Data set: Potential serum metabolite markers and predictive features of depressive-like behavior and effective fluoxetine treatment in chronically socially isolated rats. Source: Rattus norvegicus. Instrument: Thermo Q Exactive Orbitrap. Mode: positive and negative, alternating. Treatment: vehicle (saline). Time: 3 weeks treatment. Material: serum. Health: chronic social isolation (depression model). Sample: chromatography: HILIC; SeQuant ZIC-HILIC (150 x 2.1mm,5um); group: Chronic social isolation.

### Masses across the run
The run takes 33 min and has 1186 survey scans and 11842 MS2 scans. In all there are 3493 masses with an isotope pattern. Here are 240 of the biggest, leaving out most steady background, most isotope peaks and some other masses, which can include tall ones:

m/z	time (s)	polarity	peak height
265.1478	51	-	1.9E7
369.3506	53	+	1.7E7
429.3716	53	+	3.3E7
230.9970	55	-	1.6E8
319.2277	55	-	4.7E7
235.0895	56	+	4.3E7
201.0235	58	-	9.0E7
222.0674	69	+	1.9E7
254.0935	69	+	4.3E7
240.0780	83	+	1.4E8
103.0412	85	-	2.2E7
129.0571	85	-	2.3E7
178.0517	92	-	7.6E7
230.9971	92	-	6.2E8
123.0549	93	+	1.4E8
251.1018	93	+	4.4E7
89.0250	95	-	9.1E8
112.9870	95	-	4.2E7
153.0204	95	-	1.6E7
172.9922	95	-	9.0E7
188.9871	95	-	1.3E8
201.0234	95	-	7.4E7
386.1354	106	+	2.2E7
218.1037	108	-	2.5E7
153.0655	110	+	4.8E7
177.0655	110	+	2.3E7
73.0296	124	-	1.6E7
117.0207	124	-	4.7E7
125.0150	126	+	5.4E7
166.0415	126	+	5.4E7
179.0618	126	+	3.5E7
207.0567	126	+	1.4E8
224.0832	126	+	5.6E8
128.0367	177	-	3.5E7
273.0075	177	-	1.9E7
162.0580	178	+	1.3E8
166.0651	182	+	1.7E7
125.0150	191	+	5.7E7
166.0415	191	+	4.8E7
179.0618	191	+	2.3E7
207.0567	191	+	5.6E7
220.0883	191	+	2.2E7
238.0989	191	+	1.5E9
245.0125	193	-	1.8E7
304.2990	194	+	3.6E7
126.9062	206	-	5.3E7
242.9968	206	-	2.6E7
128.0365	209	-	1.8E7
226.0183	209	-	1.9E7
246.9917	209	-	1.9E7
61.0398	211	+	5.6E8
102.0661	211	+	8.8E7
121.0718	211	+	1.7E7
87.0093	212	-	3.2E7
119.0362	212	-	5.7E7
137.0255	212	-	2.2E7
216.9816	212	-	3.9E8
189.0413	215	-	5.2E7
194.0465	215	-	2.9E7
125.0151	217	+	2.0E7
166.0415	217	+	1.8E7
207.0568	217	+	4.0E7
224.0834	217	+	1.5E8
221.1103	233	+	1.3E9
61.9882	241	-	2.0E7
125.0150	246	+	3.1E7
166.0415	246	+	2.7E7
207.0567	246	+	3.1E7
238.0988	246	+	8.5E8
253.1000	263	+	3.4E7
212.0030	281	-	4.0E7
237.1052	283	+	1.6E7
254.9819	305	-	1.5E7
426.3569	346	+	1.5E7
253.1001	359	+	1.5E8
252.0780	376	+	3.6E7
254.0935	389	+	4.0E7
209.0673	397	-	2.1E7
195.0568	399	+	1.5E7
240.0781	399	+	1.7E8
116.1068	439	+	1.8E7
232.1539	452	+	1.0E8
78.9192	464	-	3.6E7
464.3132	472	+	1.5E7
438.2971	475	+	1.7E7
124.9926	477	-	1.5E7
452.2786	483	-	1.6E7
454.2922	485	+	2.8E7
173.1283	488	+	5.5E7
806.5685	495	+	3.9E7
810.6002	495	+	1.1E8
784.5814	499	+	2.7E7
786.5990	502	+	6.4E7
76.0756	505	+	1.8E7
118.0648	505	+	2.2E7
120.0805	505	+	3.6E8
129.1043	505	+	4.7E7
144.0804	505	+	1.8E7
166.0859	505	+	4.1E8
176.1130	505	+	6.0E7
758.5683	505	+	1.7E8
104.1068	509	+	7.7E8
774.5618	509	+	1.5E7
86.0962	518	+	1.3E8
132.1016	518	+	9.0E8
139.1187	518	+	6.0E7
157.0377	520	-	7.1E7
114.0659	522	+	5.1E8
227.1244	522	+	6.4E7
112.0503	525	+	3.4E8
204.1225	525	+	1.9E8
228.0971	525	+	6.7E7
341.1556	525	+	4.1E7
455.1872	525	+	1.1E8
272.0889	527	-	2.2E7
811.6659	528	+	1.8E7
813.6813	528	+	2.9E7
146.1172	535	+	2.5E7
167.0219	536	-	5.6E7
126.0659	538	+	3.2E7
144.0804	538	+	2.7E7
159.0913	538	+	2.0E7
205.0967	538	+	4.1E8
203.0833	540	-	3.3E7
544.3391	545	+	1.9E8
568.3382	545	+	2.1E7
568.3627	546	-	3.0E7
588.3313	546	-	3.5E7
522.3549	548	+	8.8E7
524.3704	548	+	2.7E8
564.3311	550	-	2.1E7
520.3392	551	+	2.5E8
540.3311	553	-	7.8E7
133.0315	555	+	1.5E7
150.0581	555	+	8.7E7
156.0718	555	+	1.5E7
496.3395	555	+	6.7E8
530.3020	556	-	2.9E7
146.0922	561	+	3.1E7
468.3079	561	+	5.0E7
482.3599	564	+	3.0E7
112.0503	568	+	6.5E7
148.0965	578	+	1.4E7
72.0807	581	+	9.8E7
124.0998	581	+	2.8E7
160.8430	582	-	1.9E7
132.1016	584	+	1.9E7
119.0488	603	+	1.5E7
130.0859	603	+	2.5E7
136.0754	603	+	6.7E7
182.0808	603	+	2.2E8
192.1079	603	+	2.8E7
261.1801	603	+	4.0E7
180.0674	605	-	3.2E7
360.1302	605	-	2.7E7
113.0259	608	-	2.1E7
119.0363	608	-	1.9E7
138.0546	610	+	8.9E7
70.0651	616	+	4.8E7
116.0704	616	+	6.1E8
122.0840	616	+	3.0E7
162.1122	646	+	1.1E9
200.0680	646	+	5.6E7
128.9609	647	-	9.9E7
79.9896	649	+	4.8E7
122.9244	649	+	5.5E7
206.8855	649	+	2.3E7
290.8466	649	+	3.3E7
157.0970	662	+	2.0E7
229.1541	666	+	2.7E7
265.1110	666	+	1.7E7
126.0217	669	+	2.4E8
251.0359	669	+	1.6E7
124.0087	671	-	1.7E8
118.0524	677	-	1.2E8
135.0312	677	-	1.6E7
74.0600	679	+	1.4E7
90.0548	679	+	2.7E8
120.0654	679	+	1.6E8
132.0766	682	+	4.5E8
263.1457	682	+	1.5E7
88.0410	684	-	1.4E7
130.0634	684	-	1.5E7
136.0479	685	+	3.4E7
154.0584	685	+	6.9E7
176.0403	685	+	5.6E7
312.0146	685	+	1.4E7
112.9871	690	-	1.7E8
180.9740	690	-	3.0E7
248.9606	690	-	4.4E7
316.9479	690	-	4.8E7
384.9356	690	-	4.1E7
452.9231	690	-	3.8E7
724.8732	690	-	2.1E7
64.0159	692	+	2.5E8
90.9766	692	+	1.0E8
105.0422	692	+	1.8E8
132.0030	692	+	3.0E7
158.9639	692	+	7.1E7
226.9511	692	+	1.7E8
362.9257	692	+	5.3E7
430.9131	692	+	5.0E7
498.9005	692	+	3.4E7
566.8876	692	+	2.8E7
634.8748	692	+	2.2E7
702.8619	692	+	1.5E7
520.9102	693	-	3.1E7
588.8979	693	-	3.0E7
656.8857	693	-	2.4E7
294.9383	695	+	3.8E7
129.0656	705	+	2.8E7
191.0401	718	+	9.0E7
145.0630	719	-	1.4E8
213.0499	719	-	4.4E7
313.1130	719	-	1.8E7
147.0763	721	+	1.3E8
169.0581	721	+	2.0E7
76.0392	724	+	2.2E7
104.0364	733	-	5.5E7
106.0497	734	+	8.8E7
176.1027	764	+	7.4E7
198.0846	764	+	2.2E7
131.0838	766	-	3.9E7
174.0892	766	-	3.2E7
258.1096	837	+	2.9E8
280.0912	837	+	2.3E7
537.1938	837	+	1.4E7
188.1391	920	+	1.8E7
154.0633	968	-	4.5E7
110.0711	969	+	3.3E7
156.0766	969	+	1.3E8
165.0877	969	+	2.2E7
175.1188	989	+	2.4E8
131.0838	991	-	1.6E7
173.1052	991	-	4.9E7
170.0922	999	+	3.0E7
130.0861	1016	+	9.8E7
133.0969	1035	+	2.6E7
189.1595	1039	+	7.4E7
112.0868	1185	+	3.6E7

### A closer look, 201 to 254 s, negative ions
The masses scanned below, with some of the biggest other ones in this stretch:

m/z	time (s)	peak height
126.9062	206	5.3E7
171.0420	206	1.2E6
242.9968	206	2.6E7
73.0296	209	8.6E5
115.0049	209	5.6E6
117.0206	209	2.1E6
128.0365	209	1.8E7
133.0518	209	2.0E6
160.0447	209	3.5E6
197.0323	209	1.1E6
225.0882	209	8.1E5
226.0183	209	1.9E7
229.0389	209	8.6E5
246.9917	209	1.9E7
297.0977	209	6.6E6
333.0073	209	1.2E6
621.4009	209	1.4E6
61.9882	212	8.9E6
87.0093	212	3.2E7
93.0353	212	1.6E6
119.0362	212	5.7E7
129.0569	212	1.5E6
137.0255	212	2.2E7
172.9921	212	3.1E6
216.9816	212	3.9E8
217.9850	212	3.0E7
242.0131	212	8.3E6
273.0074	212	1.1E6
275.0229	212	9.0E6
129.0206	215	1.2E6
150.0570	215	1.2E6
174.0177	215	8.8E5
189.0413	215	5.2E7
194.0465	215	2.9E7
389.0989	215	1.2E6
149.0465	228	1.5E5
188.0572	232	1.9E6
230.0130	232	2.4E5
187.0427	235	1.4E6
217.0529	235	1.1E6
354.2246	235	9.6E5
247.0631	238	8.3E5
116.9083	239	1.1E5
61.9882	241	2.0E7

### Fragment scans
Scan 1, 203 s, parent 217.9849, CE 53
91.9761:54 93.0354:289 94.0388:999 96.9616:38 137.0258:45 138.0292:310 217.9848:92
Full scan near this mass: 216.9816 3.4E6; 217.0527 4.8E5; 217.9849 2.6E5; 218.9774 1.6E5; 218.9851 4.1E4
Best ion formula, uncertain: C7H5O6S-. The selected precursor is its M+1 isotope peak.

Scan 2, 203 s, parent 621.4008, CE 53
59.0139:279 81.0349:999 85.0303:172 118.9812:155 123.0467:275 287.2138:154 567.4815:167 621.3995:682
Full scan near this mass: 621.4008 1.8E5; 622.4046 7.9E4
No confident match or formula.

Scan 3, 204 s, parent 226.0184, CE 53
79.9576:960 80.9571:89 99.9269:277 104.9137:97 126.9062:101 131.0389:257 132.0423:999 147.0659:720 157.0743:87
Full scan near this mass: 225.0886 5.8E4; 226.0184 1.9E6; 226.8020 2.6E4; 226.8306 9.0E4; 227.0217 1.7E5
Best ion formula, uncertain: C9H8NO4S-. A better scan would help confirm this.

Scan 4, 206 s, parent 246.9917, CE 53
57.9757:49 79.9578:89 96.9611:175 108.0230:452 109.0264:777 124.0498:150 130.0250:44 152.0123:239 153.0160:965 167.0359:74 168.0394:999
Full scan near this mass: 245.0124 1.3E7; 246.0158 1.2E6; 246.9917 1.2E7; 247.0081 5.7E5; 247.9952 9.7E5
Ion C8H7O7S-, likely [M-H]- of C8H8O7S; structure open. Some main peaks are unassigned, so the spectrum may be mixed.

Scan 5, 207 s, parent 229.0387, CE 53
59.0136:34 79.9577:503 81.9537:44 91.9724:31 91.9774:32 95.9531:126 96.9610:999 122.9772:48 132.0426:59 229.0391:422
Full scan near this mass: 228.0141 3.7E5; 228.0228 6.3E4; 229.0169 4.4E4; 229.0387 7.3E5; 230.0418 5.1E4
[M-H]- of C6H14O7S, probably 2-[2-(2-hydroxyethoxy)ethoxy]ethyl hydrogen sulfate, O=S(=O)(O)OCCOCCOCCO. Class: Organic sulfuric acids and derivatives.
Annotated peaks: 96.9610 HO4S- hydrogen sulfate; 229.0391 C6H13O7S- precursor
Ranked candidates for C6H14O7S [M-H]-: 2-[2-(2-hydroxyethoxy)ethoxy]ethyl hydrogen sulfate, O=S(=O)(O)OCCOCCOCCO: 0.73; not listed: 0.27

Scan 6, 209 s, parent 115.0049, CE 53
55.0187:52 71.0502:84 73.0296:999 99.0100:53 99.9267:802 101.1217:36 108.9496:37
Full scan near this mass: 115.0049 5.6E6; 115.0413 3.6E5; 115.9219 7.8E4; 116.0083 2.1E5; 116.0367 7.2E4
Unknown.

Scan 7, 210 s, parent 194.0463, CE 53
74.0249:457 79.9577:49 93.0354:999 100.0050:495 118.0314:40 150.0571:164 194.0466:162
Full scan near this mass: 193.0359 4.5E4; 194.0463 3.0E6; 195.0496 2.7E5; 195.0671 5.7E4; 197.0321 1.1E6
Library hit: 4-Hydroxyhippuric acid; C9H9NO4; [M-H]-; O=C(O)CNC(=O)c1ccc(O)cc1. No standard was run, so an isomer is possible. Class: Benzene and substituted derivatives.
Annotated peaks: 74.0249 C2H4NO2- glycinate; 93.0354 C6H5O-; 100.0050 C3H2NO3-; 150.0571 C8H8NO2-; 194.0466 C9H8NO4- precursor

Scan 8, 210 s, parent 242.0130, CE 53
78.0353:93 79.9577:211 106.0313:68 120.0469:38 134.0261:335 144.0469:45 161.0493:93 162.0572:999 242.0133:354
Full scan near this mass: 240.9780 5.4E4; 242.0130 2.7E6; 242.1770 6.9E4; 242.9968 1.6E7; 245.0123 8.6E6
Ion C9H8NO5S-, likely [M-H]- of C9H9NO5S; structure open. Class: Organic sulfuric acids and derivatives.
Annotated peaks: 78.0353 C5H4N-; 134.0261 C7H4NO2-; 144.0469 C9H6NO-; 162.0572 C9H8NO2-; 242.0133 C9H8NO5S- precursor
Ranked candidates for C9H9NO5S [M-H]-: C=CC(=O)Nc1ccc(OS(=O)(=O)O)cc1 (in silico): 0.15; O=C1CCc2cc(OS(=O)(=O)O)ccc2N1 (in silico): 0.05; not listed: 0.80

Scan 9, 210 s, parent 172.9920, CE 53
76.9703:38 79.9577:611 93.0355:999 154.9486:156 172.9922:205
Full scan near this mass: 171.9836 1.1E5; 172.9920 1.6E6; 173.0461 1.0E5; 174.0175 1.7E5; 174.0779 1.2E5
Ion C6H5O4S-, likely [M-H]- of C6H6O4S; structure open.
Annotated peaks: 93.0355 C6H5O-; 172.9922 C6H5O4S- precursor
Ranked candidates for C6H6O4S [M-H]-: O-phenolsulfonic acid, O=S(=O)(O)c1ccccc1O: 0.20; Phenylsulfate, O=S(=O)(O)Oc1ccccc1: 0.18; Phenolsulfonic acid, O=S(=O)(O)c1ccc(O)cc1: 0.09; m-Phenolsulfonic acid, O=S(=O)(O)c1cccc(O)c1: 0.09; 4-oxocyclohexa-1,5-diene-1-sulfonic acid, O=C1C=CC(S(=O)(=O)O)=CC1: 0.08; not listed: 0.36

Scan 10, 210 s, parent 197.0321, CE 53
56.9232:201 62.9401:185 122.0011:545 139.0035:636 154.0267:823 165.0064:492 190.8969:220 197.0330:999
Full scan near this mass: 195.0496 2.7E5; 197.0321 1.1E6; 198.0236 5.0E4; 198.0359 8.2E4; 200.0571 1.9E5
Ion C6H5N4O4-, likely [M-H]- of C6H6N4O4; structure open.

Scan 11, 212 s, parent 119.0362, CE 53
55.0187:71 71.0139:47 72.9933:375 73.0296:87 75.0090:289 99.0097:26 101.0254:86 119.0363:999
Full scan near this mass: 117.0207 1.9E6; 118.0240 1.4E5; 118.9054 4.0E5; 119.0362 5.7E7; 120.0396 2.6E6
Neutral losses: H2O to 101.0254.

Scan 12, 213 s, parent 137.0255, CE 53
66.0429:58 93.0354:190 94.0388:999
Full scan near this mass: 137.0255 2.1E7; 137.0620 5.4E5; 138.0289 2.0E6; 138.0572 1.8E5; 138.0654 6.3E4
Neutral losses: CO2 to 93.0354.

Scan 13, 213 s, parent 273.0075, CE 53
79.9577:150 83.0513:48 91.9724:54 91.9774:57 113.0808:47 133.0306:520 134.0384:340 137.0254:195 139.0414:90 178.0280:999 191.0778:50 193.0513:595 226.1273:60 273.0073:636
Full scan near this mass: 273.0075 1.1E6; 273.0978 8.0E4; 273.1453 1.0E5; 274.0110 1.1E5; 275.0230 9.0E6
[M-H]- of C10H10O7S; best candidate, uncertain: ferulic acid 4-sulfate, COc1cc(C=CC(=O)O)ccc1OS(=O)(=O)O. Class: Cinnamic acids and derivatives.
Annotated peaks: 133.0306 C8H5O2-; 134.0384 C8H6O2-•; 137.0254 C7H5O3-; 139.0414 C7H7O3-; 178.0280 C9H6O4-•; 193.0513 C10H9O4-; 273.0073 C10H9O7S- precursor
Ranked candidates for C10H10O7S [M-H]-: ferulic acid 4-sulfate, COc1cc(C=CC(=O)O)ccc1OS(=O)(=O)O: 0.54; Isoferulic acid 3-sulfate, COc1ccc(C=CC(=O)O)cc1OS(=O)(=O)O: 0.09; not listed: 0.37

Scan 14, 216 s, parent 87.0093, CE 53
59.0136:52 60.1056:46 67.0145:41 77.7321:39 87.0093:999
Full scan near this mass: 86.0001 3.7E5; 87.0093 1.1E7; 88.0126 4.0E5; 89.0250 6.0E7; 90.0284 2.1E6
Ion C3H3O3-, likely [M-H]- of C3H4O3; structure open.

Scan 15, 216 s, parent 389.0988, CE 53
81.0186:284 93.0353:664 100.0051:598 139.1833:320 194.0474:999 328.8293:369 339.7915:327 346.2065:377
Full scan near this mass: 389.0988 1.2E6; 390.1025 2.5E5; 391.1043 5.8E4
Elutes with scan 7, and together they fit one molecule, C9H9NO4, as [M-H]- there and [2M-H]- here. The ion is then C18H17N2O8-.
Annotated peaks: 93.0353 C6H5O-; 100.0051 C3H2NO3-; 194.0474 C9H8NO4-

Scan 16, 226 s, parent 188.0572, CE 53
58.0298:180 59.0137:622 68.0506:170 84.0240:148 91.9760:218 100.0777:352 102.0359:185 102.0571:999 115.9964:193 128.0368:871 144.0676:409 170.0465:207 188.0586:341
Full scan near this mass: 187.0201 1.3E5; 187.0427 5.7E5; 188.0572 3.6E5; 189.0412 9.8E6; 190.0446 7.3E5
Ion formula C7H10NO5-; adduct and structure open. Class: Carboxylic acids and derivatives.
Annotated peaks: 58.0298 C2H4NO-; 59.0137 C2H3O2-; 68.0506 C4H6N-; 100.0777 C5H10NO-; 102.0571 C4H8NO2-; 128.0368 C5H6NO3-; 144.0676 C6H10NO3-; 170.0465 C7H8NO4-; 188.0586 C7H10NO5- precursor

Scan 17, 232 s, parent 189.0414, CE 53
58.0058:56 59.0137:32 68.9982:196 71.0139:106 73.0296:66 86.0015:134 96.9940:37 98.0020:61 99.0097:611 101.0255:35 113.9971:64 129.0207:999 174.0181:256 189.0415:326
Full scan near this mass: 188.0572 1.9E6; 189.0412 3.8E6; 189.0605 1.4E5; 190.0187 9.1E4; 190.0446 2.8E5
Ion formula C7H9O6-; adduct and structure open.
Annotated peaks: 68.9982 C3HO2-; 71.0139 C3H3O2-; 73.0296 C3H5O2-; 99.0097 C4H3O3-; 129.0207 C5H5O4-; 174.0181 C6H6O6-•; 189.0415 C7H9O6- precursor

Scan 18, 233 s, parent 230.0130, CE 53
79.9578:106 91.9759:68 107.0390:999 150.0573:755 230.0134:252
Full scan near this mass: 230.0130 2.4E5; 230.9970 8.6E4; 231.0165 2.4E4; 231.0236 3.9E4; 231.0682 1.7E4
[M-H]- of C8H9NO5S: Paracetamol sulfate, CC(=O)Nc1ccc(OS(=O)(=O)O)cc1. Class: Organic sulfuric acids and derivatives.
Annotated peaks: 107.0390 C6H5NO-•; 150.0573 C8H8NO2-; 230.0134 C8H8NO5S- precursor
Ranked candidates for C8H9NO5S [M-H]-: Paracetamol sulfate, CC(=O)Nc1ccc(OS(=O)(=O)O)cc1: 0.93; not listed: 0.07

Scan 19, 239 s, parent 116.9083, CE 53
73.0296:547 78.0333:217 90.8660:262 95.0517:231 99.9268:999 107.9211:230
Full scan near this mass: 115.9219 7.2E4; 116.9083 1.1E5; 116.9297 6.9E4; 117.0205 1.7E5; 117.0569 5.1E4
Likely inorganic or metal-containing ion. The spectrum may be mixed.

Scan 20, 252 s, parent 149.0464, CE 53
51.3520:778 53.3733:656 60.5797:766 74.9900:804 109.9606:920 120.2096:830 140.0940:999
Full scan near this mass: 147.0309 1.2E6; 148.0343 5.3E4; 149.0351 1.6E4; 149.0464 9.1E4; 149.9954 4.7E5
Best ion formula, uncertain: C6H5N4O-. Some main peaks are unassigned, so the spectrum may be mixed.

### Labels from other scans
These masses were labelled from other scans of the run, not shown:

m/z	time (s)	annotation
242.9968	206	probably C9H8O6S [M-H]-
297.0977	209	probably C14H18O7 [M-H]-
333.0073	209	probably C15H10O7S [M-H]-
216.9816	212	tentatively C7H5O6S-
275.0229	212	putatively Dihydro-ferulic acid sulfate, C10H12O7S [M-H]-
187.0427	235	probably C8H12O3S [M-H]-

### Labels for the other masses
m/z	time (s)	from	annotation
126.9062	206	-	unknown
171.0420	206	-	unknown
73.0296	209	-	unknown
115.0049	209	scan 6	unknown
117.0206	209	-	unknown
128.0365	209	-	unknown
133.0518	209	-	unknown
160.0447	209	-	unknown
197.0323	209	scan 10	probably C6H6N4O4 [M-H]-
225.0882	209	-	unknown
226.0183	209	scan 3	tentatively C9H8NO4S-
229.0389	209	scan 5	likely 2-[2-(2-hydroxyethoxy)ethoxy]ethyl hydrogen sulfate, C6H14O7S [M-H]-, usually a lab contaminant
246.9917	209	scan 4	probably C8H8O7S [M-H]- (the spectrum may be mixed)
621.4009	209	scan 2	unknown
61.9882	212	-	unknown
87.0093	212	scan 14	probably C3H4O3 [M-H]-
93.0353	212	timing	probably an in-source fragment of the molecule that gives 194.0465 (putatively 4-Hydroxyhippuric acid)
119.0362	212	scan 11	unknown
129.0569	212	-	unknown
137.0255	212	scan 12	unknown
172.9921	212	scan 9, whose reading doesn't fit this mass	unknown
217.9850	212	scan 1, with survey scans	probably an isotope peak of 216.9816
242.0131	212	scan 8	probably C9H9NO5S [M-H]-
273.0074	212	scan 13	tentatively ferulic acid 4-sulfate, C10H10O7S [M-H]-
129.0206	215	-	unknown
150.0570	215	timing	probably an in-source fragment of the molecule that gives 194.0465 (putatively 4-Hydroxyhippuric acid)
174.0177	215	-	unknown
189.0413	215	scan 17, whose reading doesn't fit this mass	unknown
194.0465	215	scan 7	putatively 4-Hydroxyhippuric acid, C9H9NO4 [M-H]-
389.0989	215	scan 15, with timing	probably [2M-H]- of the molecule that gives 194.0465 (putatively 4-Hydroxyhippuric acid)
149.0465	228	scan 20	tentatively C6H5N4O- (the spectrum may be mixed)
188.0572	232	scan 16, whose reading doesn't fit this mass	unknown
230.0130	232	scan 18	Paracetamol sulfate, C8H9NO5S [M-H]-
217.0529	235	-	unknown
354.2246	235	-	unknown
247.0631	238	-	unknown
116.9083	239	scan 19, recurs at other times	probably an inorganic or metal-containing ion (perhaps background, or a peak's tail)
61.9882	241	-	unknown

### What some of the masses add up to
- At 215 s, 4 masses probably come from one molecule, putatively 4-Hydroxyhippuric acid (C9H9NO4): 194.0465 [M-H]-, 389.0989 [2M-H]-, 93.0353 fragment and 150.0570 fragment.